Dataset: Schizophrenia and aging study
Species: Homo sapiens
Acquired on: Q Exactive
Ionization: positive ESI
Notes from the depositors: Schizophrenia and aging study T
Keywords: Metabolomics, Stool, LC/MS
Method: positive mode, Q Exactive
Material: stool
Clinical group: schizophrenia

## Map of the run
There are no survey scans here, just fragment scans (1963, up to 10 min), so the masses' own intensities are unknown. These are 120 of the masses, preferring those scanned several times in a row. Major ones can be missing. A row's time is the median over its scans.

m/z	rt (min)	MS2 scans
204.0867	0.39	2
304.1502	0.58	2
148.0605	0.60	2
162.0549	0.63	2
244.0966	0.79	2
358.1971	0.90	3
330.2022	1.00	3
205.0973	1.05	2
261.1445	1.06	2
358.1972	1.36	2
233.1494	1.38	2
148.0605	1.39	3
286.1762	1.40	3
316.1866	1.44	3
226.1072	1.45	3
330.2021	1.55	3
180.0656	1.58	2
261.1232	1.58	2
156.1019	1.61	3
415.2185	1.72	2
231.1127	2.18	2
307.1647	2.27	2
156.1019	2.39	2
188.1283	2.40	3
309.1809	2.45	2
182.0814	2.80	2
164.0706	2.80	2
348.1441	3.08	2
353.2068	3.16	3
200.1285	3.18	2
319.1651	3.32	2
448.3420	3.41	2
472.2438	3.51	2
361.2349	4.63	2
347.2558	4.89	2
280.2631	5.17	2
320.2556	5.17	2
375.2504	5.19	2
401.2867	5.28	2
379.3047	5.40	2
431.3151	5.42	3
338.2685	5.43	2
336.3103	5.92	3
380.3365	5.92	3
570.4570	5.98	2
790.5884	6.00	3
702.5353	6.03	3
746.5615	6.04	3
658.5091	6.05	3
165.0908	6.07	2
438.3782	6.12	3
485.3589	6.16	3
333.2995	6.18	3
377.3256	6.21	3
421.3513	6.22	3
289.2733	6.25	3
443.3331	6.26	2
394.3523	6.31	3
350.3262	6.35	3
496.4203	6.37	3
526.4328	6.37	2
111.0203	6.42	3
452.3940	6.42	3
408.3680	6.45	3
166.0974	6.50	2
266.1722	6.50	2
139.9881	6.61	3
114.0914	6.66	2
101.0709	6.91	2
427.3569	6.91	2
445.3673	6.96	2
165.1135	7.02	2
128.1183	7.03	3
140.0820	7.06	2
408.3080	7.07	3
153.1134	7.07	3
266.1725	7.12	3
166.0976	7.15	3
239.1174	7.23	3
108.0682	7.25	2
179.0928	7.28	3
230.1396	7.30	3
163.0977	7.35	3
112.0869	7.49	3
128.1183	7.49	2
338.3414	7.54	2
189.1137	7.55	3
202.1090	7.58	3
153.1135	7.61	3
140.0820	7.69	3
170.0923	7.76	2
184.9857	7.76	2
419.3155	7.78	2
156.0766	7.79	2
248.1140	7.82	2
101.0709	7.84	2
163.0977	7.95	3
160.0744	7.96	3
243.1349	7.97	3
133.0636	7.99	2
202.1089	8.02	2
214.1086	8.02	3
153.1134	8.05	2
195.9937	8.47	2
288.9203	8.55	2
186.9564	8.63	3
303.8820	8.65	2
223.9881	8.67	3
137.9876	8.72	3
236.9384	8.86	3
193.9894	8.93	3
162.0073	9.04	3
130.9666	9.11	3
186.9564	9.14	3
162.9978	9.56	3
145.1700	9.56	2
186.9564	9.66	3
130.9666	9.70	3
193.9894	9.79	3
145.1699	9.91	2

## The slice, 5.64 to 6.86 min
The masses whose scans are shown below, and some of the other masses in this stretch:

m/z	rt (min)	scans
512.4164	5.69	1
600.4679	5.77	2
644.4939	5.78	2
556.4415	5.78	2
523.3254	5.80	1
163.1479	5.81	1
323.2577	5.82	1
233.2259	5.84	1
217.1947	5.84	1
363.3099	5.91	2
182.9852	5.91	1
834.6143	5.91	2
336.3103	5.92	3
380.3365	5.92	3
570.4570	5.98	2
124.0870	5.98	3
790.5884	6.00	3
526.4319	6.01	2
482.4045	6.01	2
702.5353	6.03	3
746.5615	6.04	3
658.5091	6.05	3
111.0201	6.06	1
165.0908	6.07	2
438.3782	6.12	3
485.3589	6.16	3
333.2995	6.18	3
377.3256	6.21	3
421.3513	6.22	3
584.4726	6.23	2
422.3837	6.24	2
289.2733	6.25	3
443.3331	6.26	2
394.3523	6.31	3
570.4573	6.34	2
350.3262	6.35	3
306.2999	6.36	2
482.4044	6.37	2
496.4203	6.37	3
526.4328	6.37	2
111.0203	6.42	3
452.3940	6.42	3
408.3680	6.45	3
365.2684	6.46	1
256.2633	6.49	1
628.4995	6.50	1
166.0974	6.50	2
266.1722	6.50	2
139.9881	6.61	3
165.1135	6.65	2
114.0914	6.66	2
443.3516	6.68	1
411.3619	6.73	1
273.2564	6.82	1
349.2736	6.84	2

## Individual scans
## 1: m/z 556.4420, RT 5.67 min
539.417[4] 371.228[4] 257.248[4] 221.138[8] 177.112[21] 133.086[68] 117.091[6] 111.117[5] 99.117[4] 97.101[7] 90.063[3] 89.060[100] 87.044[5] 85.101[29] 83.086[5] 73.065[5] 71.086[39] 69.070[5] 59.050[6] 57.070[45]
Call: [M+NH4]+ of C28H58O9; probably Octaethylene glycol monododecyl ether, CCCCCCCCCCCCOCCOCCOCCOCCOCCOCCOCCOCCO or a near isomer. (p = 0.73).
Peak assignments:
- 539.417: C28H59O9+ loss of NH3
- 221.138: C10H21O5+
- 177.112: C8H17O4+
- 133.086: C6H13O3+
- 117.091: C6H13O2+
- 111.117: C8H15+
- 99.117: C7H15+
- 97.101: C7H13+
- 89.060: C4H9O2+
- 87.044: C4H7O2+
- 85.101: C6H13+
- 83.086: C6H11+
- 73.065: C4H9O+
- 71.086: C5H11+
- 69.070: C5H9+
- 59.050: C3H7O+
- 57.070: C4H9+

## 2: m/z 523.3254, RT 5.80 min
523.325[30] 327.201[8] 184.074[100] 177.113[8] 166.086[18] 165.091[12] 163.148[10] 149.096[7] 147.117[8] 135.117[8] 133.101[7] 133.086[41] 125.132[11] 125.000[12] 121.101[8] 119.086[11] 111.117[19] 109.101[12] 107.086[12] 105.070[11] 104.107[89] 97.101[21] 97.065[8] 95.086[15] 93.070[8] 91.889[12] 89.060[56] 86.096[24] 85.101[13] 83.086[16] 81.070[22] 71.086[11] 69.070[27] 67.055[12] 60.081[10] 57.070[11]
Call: By mass alone: 163.148 C12H19+, 149.096 C10H13O+, 147.117 C11H15+, 135.117 C10H15+, 133.101 C10H13+, 133.086 C6H13O3+, 125.132 C9H17+, 121.101 C9H13+, 119.086 C9H11+, 111.117 C8H15+, 109.101 C8H13+, 107.086 C8H11+, 105.070 C8H9+, 104.107 C5H14NO+, 97.101 C7H13+, 97.065 C6H9O+, 95.086 C7H11+, 93.070 C7H9+, 89.060 C4H9O2+, 86.096 C5H12N+, 85.101 C6H13+, 83.086 C6H11+, 81.070 C6H9+, 71.086 C5H11+, 69.070 C5H9+, 67.055 C5H7+, 60.081 C3H10N+, 57.070 C4H9+. No confident formula. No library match.

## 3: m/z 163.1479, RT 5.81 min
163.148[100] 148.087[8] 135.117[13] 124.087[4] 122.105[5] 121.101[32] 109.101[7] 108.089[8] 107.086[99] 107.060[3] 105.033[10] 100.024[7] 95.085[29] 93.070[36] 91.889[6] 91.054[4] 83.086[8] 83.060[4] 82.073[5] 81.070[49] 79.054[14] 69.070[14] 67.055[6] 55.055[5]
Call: The ion is C12H19+. (p = 1.00).
Peak assignments:
- 163.148: C12H19+ precursor
- 135.117: C10H15+ loss of C2H4
- 121.101: C9H13+ loss of C3H6
- 109.101: C8H13+ loss of C4H6
- 107.086: C8H11+ loss of C4H8
- 95.085: C7H11+ loss of C5H8
- 93.070: C7H9+ loss of C5H10
- 83.086: C6H11+ loss of C6H8
- 81.070: C6H9+ loss of C6H10
- 79.054: C6H7+ loss of C6H12
- 69.070: C5H9+ loss of C7H10
- 67.055: C5H7+ loss of C7H12
- 55.055: C4H7+

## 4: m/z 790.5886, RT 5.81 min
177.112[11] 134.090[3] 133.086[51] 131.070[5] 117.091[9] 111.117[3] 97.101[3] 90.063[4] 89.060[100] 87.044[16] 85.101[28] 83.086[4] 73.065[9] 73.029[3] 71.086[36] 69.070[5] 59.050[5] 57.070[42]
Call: C39H84NO14+; most likely C39H80O14 as [M+NH4]+. No structure assigned. (p = 0.90). Likely class: Organooxygen compounds.
Peak assignments:
- 177.112: C8H17O4+
- 133.086: C6H13O3+
- 131.070: C6H11O3+
- 117.091: C6H13O2+
- 89.060: C4H9O2+
- 87.044: C4H7O2+
- 85.101: C6H13+
- 73.065: C4H9O+
- 71.086: C5H11+
- 69.070: C5H9+
- 59.050: C3H7O+
- 57.070: C4H9+
Structure candidates for C39H80O14 [M+NH4]+, most likely first:
- CCCCCCCCCCCCCOCCOCCOCCOCCOCCOCCOCCOCCOCCOCCOCCOCCOCCO, p=0.26
- CC(C)CCCCCCCCCCOCCOCCOCCOCCOCCOCCOCCOCCOCCOCCOCCOCCOCCO, p=0.05
- none of these, p=0.69

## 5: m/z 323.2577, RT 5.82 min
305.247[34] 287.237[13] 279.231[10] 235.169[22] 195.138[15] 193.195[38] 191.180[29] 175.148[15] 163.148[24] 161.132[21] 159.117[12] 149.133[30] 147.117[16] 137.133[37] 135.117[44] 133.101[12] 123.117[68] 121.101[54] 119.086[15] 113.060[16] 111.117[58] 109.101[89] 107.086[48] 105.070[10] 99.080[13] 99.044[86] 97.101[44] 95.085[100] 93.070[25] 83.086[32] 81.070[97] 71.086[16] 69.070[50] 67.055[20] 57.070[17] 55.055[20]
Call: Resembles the [M+H-H2O]+ spectrum of FA 18:2;O (m/z 279.2319); the precursor differs by +C2H4O. Ion formula C20H35O3+. The scaffold is a hypothesis.
Peak assignments:
- 305.247: C20H33O2+ loss of H2O
- 287.237: C20H31O+ loss of 2 H2O
- 279.231: C18H31O2+ loss of C2H4O
- 175.148: C13H19+
- 163.148: C12H19+
- 161.132: C12H17+
- 159.117: C12H15+
- 149.133: C11H17+
- 147.117: C11H15+
- 137.133: C10H17+
- 135.117: C10H15+
- 133.101: C10H13+
- 123.117: C9H15+
- 121.101: C9H13+
- 119.086: C9H11+
- 111.117: C8H15+
- 109.101: C8H13+
- 107.086: C8H11+
- 105.070: C8H9+
- 99.080: C6H11O+
- 99.044: C5H7O2+
- 97.101: C7H13+
- 95.085: C7H11+
- 93.070: C7H9+
- 83.086: C6H11+
- 81.070: C6H9+
- 71.086: C5H11+
- 69.070: C5H9+
- 67.055: C5H7+
- 57.070: C4H9+
- 55.055: C4H7+

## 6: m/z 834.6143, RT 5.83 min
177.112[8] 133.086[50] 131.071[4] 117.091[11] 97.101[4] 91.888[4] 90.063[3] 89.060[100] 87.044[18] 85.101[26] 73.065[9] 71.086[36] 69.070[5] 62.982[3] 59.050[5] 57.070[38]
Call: C41H88NO15+; most likely C41H84O15 as [M+NH4]+. No structure assigned. (p = 0.83). Likely class: Organooxygen compounds.
Peak assignments:
- 177.112: C8H17O4+
- 133.086: C6H13O3+
- 117.091: C6H13O2+
- 97.101: C7H13+
- 89.060: C4H9O2+
- 87.044: C4H7O2+
- 85.101: C6H13+
- 73.065: C4H9O+
- 71.086: C5H11+
- 69.070: C5H9+
- 59.050: C3H7O+
- 57.070: C4H9+
Structure candidates for C41H84O15 [M+NH4]+, most likely first:
- CCCCCCCCCCCCCOCCOCCOCCOCCOCCOCCOCCOCCOCCOCCOCCOCCOCCOCCO, p=0.28
- CC(C)CCCCCCCCCCOCCOCCOCCOCCOCCOCCOCCOCCOCCOCCOCCOCCOCCOCCO, p=0.06
- none of these, p=0.66

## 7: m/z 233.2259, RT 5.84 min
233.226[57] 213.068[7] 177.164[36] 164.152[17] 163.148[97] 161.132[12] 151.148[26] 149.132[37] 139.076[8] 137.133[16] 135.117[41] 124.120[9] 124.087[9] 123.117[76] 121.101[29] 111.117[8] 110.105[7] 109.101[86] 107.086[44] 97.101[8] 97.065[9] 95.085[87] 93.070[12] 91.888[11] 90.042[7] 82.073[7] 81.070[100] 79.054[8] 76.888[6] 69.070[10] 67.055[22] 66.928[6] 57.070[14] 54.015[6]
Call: The ion is C17H29+. (p = 1.00).
Peak assignments:
- 233.226: C17H29+ precursor
- 177.164: C13H21+ loss of C4H8
- 163.148: C12H19+ loss of C5H10
- 161.132: C12H17+ loss of C5H12
- 151.148: C11H19+ loss of C6H10
- 149.132: C11H17+ loss of C6H12
- 137.133: C10H17+ loss of C7H12
- 135.117: C10H15+ loss of C7H14
- 123.117: C9H15+
- 121.101: C9H13+
- 111.117: C8H15+
- 109.101: C8H13+
- 107.086: C8H11+
- 97.101: C7H13+
- 95.085: C7H11+
- 93.070: C7H9+
- 81.070: C6H9+
- 79.054: C6H7+
- 69.070: C5H9+
- 67.055: C5H7+
- 57.070: C4H9+

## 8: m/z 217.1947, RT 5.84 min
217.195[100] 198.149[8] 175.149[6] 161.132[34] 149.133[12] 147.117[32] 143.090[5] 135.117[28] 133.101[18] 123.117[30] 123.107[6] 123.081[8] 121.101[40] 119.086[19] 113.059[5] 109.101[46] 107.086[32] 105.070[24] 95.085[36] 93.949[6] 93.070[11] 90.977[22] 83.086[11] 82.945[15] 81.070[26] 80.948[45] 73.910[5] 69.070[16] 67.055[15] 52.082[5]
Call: The ion is C16H25+. (p = 1.00).
Peak assignments:
- 217.195: C16H25+ precursor
- 175.149: C13H19+ loss of C3H6
- 161.132: C12H17+ loss of C4H8
- 149.133: C11H17+ loss of C5H8
- 147.117: C11H15+ loss of C5H10
- 135.117: C10H15+ loss of C6H10
- 133.101: C10H13+ loss of C6H12
- 123.117: C9H15+ loss of C7H10
- 121.101: C9H13+ loss of C7H12
- 119.086: C9H11+ loss of C7H14
- 109.101: C8H13+
- 107.086: C8H11+
- 105.070: C8H9+
- 95.085: C7H11+
- 93.070: C7H9+
- 83.086: C6H11+
- 81.070: C6H9+
- 69.070: C5H9+
- 67.055: C5H7+

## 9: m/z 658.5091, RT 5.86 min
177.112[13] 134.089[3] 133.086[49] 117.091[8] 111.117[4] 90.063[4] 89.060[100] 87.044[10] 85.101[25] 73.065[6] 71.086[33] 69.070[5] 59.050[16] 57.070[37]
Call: [M+NH4]+ of C33H68O11; a weak lead is C13-Alcohol-10-ethoxylate, CCCCCCCCCCCCCOCCOCCOCCOCCOCCOCCOCCOCCOCCOCCO or something close to it. (p = 0.52). Likely class: Organooxygen compounds.
Peak assignments:
- 177.112: C8H17O4+
- 133.086: C6H13O3+
- 117.091: C6H13O2+
- 89.060: C4H9O2+
- 87.044: C4H7O2+
- 85.101: C6H13+
- 73.065: C4H9O+
- 71.086: C5H11+
- 69.070: C5H9+
- 59.050: C3H7O+
- 57.070: C4H9+
Structure candidates for C33H68O11 [M+NH4]+, most likely first:
- C13-Alcohol-10-ethoxylate, CCCCCCCCCCCCCOCCOCCOCCOCCOCCOCCOCCOCCOCCOCCO, p=0.38
- CC(C)CCCCCCCCCCOCCOCCOCCOCCOCCOCCOCCOCCOCCOCCO, p=0.04
- none of these, p=0.58

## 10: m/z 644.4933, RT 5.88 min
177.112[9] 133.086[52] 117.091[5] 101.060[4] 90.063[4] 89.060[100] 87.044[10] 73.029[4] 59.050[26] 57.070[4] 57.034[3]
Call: C32H70NO11+; most likely C32H66O11 as [M+NH4]+. No structure assigned. (p = 0.86).
Peak assignments:
- 177.112: C8H17O4+
- 133.086: C6H13O3+
- 117.091: C6H13O2+
- 101.060: C5H9O2+
- 89.060: C4H9O2+
- 87.044: C4H7O2+
- 59.050: C3H7O+
Structure candidates for C32H66O11 [M+NH4]+, most likely first:
- CCCCCCCCCCCCOCCOCCOCCOCCOCCOCCOCCOCCOCCOCCO, p=0.37
- CC(C)CC(C)CC(CC(C)C)OCCOCCOCCOCCOCCOCCOCCOCCOCCOCCO, p=0.06
- CCCCCCCCCCC(C)OCCOCCOCCOCCOCCOCCOCCOCCOCCOCCO (in silico), p=0.04
- none of these, p=0.53

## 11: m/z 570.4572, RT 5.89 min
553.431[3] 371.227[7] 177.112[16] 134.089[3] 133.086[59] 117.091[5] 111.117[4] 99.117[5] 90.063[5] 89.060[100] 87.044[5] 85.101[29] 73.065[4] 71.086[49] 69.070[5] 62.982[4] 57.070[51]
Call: [M+NH4]+ of C29H60O9; a weak lead is CCCCCCCCCCCCCOCCOCCOCCOCCOCCOCCOCCOCCO or something close to it. (p = 0.52).
Peak assignments:
- 371.227: C16H35O9+
- 177.112: C8H17O4+
- 133.086: C6H13O3+
- 117.091: C6H13O2+
- 111.117: C8H15+
- 99.117: C7H15+
- 89.060: C4H9O2+
- 87.044: C4H7O2+
- 85.101: C6H13+
- 73.065: C4H9O+
- 71.086: C5H11+
- 69.070: C5H9+
- 57.070: C4H9+
Structure candidates for C29H60O9 [M+NH4]+, most likely first:
- CCCCCCCCCCCCCOCCOCCOCCOCCOCCOCCOCCOCCO, p=0.41
- CC(C)CCCCCCCCCCOCCOCCOCCOCCOCCOCCOCCOCCO, p=0.10
- none of these, p=0.49

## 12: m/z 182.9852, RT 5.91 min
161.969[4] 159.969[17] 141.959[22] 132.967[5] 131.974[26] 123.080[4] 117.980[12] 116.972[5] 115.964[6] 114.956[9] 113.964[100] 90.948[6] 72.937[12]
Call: Likely inorganic or metal-containing ion. (p = 0.80)

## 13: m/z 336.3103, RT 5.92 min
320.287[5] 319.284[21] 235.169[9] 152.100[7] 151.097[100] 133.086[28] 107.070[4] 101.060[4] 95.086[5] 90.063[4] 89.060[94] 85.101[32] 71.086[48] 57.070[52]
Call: [M+NH4]+ of C18H38O4; probably Triethylene Glycol Monododecyl Ether, CCCCCCCCCCCCOCCOCCOCCO or a near isomer. (p = 0.78).
Peak assignments:
- 319.284: C18H39O4+ loss of NH3
- 151.097: C6H15O4+
- 95.086: C7H11+
- 85.101: C6H13+
- 71.086: C5H11+
- 57.070: C4H9+

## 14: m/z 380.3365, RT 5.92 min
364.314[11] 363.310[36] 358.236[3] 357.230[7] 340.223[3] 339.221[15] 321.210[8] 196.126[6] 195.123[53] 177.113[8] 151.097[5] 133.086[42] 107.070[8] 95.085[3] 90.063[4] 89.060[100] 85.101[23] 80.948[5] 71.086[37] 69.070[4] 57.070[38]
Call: [M+NH4]+ of C20H42O5; probably 3,6,9,12-Tetraoxatetracosan-1-ol, CCCCCCCCCCCCOCCOCCOCCOCCO or a near isomer. (p = 0.78). Likely class: Organooxygen compounds.
Peak assignments:
- 363.310: C20H43O5+ loss of NH3
- 195.123: C8H19O5+
- 151.097: C6H15O4+
- 107.070: C4H11O3+
- 85.101: C6H13+
- 71.086: C5H11+
- 57.070: C4H9+

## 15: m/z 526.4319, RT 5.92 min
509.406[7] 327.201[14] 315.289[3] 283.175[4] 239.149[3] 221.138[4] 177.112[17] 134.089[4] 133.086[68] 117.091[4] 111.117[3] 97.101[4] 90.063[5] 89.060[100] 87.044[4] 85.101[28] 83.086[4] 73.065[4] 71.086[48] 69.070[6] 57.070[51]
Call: [M+NH4]+ of C27H56O8; a weak lead is CCCCCCCCCCCCCOCCOCCOCCOCCOCCOCCOCCO or something close to it. (p = 0.69). Likely class: Organooxygen compounds.
Peak assignments:
- 509.406: C27H57O8+ loss of NH3
- 327.201: C14H31O8+
- 117.091: C6H13O2+
- 85.101: C6H13+
- 73.065: C4H9O+
- 71.086: C5H11+
- 69.070: C5H9+
- 57.070: C4H9+

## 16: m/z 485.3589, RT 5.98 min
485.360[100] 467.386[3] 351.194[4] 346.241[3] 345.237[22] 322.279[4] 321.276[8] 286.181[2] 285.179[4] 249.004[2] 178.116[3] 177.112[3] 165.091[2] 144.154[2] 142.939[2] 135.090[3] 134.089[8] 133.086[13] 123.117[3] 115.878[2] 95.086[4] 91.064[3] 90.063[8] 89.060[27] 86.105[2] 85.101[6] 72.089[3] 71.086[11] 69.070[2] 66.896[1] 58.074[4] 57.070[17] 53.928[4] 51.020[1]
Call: C29H50NaO4+; most likely C29H50O4 as [M+Na]+. No structure assigned. This ion alone may not settle the call. (p = 0.79).
Peak assignments:
- 485.360: C29H50NaO4+ precursor
- 321.276: C19H38NaO2+
- 165.091: C10H13O2+
- 123.117: C9H15+
- 95.086: C7H11+
- 85.101: C6H13+
- 71.086: C5H11+
- 69.070: C5H9+
- 57.070: C4H9+

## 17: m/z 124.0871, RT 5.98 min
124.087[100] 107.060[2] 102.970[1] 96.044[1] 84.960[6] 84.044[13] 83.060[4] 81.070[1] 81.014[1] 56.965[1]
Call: Ion formula probably C6H10N3+.

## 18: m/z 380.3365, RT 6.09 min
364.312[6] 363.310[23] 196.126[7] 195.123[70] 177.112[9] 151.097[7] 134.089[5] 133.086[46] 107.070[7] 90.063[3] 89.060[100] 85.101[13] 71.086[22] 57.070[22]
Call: [M+NH4]+ of C20H42O5; a weak lead is 3,6,9,12-Tetraoxatetracosan-1-ol, CCCCCCCCCCCCOCCOCCOCCOCCO or something close to it. (p = 0.67).
Peak assignments:
- 363.310: C20H43O5+ loss of NH3
- 195.123: C8H19O5+
- 151.097: C6H15O4+
- 107.070: C4H11O3+
- 85.101: C6H13+
- 71.086: C5H11+
- 57.070: C4H9+

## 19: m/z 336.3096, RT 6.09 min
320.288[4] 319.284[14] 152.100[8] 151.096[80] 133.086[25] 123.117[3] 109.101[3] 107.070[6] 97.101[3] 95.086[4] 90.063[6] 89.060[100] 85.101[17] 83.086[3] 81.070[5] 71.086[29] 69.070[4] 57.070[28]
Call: [M+NH4]+ of C18H38O4; probably Triethylene Glycol Monododecyl Ether, CCCCCCCCCCCCOCCOCCOCCO or a near isomer. (p = 0.78).
Peak assignments:
- 319.284: C18H39O4+ loss of NH3
- 151.096: C6H15O4+
- 107.070: C4H11O3+
- 85.101: C6H13+
- 81.070: C6H9+
- 71.086: C5H11+
- 57.070: C4H9+

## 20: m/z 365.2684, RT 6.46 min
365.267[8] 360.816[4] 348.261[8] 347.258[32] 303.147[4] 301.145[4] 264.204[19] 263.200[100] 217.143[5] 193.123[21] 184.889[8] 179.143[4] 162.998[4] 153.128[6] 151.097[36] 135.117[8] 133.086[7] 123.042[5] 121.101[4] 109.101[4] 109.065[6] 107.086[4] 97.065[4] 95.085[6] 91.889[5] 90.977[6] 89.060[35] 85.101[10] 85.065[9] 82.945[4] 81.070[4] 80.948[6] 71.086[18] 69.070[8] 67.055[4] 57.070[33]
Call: The ion is C22H37O4+. (p = 0.97).
Peak assignments:
- 365.267: C22H37O4+ precursor
- 347.258: C22H35O3+ loss of H2O
- 263.200: C17H27O2+
- 217.143: C11H21O4+
- 193.123: C12H17O2+
- 153.128: C10H17O+
- 151.097: C6H15O4+
- 135.117: C10H15+
- 109.101: C8H13+
- 109.065: C7H9O+
- 107.086: C8H11+
- 95.085: C7H11+
- 85.101: C6H13+
- 85.065: C5H9O+
- 81.070: C6H9+
- 71.086: C5H11+
- 69.070: C5H9+
- 67.055: C5H7+
- 57.070: C4H9+

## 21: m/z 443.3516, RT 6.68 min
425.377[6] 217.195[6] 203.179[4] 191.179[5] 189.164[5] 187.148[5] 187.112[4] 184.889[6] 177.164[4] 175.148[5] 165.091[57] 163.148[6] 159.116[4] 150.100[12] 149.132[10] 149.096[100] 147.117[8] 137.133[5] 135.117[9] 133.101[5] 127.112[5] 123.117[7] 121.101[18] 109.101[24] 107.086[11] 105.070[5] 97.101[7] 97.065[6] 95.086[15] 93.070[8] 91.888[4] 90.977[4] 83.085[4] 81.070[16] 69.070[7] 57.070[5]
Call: The ion is C29H47O3+. (p = 0.99).
Peak assignments:
- 217.195: C16H25+
- 203.179: C15H23+
- 191.179: C14H23+
- 189.164: C14H21+
- 187.148: C14H19+
- 177.164: C13H21+
- 175.148: C13H19+
- 165.091: C10H13O2+
- 163.148: C12H19+
- 159.116: C12H15+
- 149.132: C11H17+
- 149.096: C10H13O+
- 147.117: C11H15+
- 137.133: C10H17+
- 135.117: C10H15+
- 133.101: C10H13+
- 127.112: C8H15O+
- 123.117: C9H15+
- 121.101: C9H13+
- 109.101: C8H13+
- 107.086: C8H11+
- 105.070: C8H9+
- 97.101: C7H13+
- 97.065: C6H9O+
- 95.086: C7H11+
- 93.070: C7H9+
- 81.070: C6H9+
- 69.070: C5H9+
- 57.070: C4H9+

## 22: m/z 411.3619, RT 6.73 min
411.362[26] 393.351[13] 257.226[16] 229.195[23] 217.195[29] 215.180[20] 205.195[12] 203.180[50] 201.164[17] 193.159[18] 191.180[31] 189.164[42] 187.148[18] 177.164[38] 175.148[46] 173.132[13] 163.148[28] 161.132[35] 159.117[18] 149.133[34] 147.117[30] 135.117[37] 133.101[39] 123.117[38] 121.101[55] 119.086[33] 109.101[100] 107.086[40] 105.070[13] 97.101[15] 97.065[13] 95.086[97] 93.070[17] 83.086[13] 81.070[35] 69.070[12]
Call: Level 3: related to the [M+H-H2O]+ ion of Beta-Boswellic acid, CC1CCC2(C)CCC3(C)C(=CCC4C5(C)CCC(O)C(C)(C(=O)O)C5CCC43C)C2C1C, with -CO (-27.9949 Da). That gives C29H47O+. The link is tentative.
Peak assignments:
- 411.362: C29H47O+ precursor
- 217.195: C16H25+
- 215.180: C16H23+
- 205.195: C15H25+
- 203.180: C15H23+
- 201.164: C15H21+
- 193.159: C13H21O+
- 191.180: C14H23+
- 189.164: C14H21+
- 187.148: C14H19+
- 177.164: C13H21+
- 175.148: C13H19+
- 173.132: C13H17+
- 163.148: C12H19+
- 161.132: C12H17+
- 159.117: C12H15+
- 149.133: C11H17+
- 147.117: C11H15+
- 135.117: C10H15+
- 133.101: C10H13+
- 123.117: C9H15+
- 121.101: C9H13+
- 119.086: C9H11+
- 109.101: C8H13+
- 107.086: C8H11+
- 105.070: C8H9+
- 95.086: C7H11+
- 93.070: C7H9+
- 83.086: C6H11+
- 81.070: C6H9+
- 69.070: C5H9+

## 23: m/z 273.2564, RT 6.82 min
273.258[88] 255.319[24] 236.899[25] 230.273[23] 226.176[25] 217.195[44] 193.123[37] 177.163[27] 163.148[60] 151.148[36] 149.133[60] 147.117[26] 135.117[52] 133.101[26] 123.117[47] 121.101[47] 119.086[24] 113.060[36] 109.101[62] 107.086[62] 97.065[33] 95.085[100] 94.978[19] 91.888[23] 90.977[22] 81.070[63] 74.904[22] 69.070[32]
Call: The ion is C20H33+. (p = 1.00).
Peak assignments:
- 273.258: C20H33+ precursor
- 217.195: C16H25+ loss of C4H8
- 177.163: C13H21+ loss of C7H12
- 163.148: C12H19+
- 151.148: C11H19+
- 149.133: C11H17+
- 147.117: C11H15+
- 135.117: C10H15+
- 133.101: C10H13+
- 123.117: C9H15+
- 121.101: C9H13+
- 119.086: C9H11+
- 109.101: C8H13+
- 107.086: C8H11+
- 95.085: C7H11+
- 81.070: C6H9+
- 69.070: C5H9+

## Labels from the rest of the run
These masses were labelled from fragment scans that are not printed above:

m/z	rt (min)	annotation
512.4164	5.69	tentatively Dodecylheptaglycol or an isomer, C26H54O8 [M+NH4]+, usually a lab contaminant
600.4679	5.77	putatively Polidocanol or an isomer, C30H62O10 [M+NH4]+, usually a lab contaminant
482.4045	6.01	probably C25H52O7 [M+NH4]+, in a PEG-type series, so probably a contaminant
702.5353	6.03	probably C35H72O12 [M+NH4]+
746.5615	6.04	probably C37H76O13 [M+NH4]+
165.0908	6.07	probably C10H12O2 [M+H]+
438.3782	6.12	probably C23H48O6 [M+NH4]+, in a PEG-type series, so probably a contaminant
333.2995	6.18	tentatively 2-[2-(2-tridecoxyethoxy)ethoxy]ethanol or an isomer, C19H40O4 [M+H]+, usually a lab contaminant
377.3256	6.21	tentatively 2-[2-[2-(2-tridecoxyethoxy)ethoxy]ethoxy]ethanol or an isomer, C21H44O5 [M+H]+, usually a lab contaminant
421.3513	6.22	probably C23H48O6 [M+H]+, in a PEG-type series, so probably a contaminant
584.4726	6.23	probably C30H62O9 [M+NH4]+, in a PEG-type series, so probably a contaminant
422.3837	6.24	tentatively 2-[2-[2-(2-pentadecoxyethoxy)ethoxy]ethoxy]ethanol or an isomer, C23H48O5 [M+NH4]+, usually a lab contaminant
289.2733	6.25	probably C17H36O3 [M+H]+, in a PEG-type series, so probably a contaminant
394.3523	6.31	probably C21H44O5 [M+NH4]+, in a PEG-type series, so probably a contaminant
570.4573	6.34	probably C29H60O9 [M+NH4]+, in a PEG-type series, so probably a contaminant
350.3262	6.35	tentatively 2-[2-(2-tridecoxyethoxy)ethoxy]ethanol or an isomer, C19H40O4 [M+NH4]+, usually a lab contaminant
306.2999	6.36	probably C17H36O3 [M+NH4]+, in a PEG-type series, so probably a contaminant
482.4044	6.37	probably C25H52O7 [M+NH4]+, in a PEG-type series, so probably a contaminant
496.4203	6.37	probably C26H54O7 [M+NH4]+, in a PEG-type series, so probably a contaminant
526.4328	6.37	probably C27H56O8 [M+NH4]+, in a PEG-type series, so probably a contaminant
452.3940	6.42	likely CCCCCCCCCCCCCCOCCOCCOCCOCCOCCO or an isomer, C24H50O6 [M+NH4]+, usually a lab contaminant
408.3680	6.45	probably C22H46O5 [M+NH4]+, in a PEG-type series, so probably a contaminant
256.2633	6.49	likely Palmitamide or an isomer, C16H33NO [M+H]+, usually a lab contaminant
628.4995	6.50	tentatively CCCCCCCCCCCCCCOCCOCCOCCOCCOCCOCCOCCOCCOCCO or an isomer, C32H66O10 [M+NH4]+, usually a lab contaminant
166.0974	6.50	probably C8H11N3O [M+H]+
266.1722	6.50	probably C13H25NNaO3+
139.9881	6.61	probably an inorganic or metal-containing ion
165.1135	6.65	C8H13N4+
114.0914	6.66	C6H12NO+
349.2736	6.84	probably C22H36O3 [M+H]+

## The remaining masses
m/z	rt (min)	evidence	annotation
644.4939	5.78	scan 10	probably C32H66O11 [M+NH4]+, in a PEG-type series, so probably a contaminant
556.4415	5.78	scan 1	likely Octaethylene glycol monododecyl ether or an isomer, C28H58O9 [M+NH4]+, usually a lab contaminant
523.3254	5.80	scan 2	unassigned
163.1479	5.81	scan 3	C12H19+
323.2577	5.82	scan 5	C20H35O3+
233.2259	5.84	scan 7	C17H29+
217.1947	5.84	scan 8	C16H25+
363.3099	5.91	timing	probably [M+H]+ of the molecule that gives 380.3365 (likely 3,6,9,12-Tetraoxatetracosan-1-ol or an isomer), usually a lab contaminant
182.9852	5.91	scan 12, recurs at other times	probably an inorganic or metal-containing ion (perhaps background, or a peak's tail)
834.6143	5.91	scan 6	probably C41H84O15 [M+NH4]+
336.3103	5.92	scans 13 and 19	likely Triethylene Glycol Monododecyl Ether or an isomer, C18H38O4 [M+NH4]+, usually a lab contaminant
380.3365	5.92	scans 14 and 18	likely 3,6,9,12-Tetraoxatetracosan-1-ol or an isomer, C20H42O5 [M+NH4]+, usually a lab contaminant
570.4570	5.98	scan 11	tentatively CCCCCCCCCCCCCOCCOCCOCCOCCOCCOCCOCCOCCO or an isomer, C29H60O9 [M+NH4]+, usually a lab contaminant
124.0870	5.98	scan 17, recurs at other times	tentatively C6H10N3+ (perhaps background, or a peak's tail)
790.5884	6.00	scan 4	probably C39H80O14 [M+NH4]+
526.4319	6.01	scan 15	tentatively CCCCCCCCCCCCCOCCOCCOCCOCCOCCOCCOCCO or an isomer, C27H56O8 [M+NH4]+, usually a lab contaminant
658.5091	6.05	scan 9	tentatively C13-Alcohol-10-ethoxylate or an isomer, C33H68O11 [M+NH4]+, usually a lab contaminant
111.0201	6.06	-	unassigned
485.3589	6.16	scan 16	probably C29H50O4 [M+Na]+
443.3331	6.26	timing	probably [M+Na]+ of the molecule that gives 421.3513 (C23H48O6), in a PEG-type series, so probably a contaminant
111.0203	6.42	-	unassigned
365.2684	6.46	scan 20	C22H37O4+
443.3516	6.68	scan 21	C29H47O3+
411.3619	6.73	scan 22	C29H47O+
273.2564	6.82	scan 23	C20H33+

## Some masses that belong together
- At 5.92 min, 2 masses probably come from one molecule, likely 3,6,9,12-Tetraoxatetracosan-1-ol or an isomer (C20H42O5), usually a lab contaminant: 380.3365 [M+NH4]+ and 363.3099 [M+H]+.
- At 6.22 min, 2 masses probably come from one molecule, C23H48O6, in a PEG-type series, so probably a contaminant: 421.3513 [M+H]+ and 443.3331 [M+Na]+.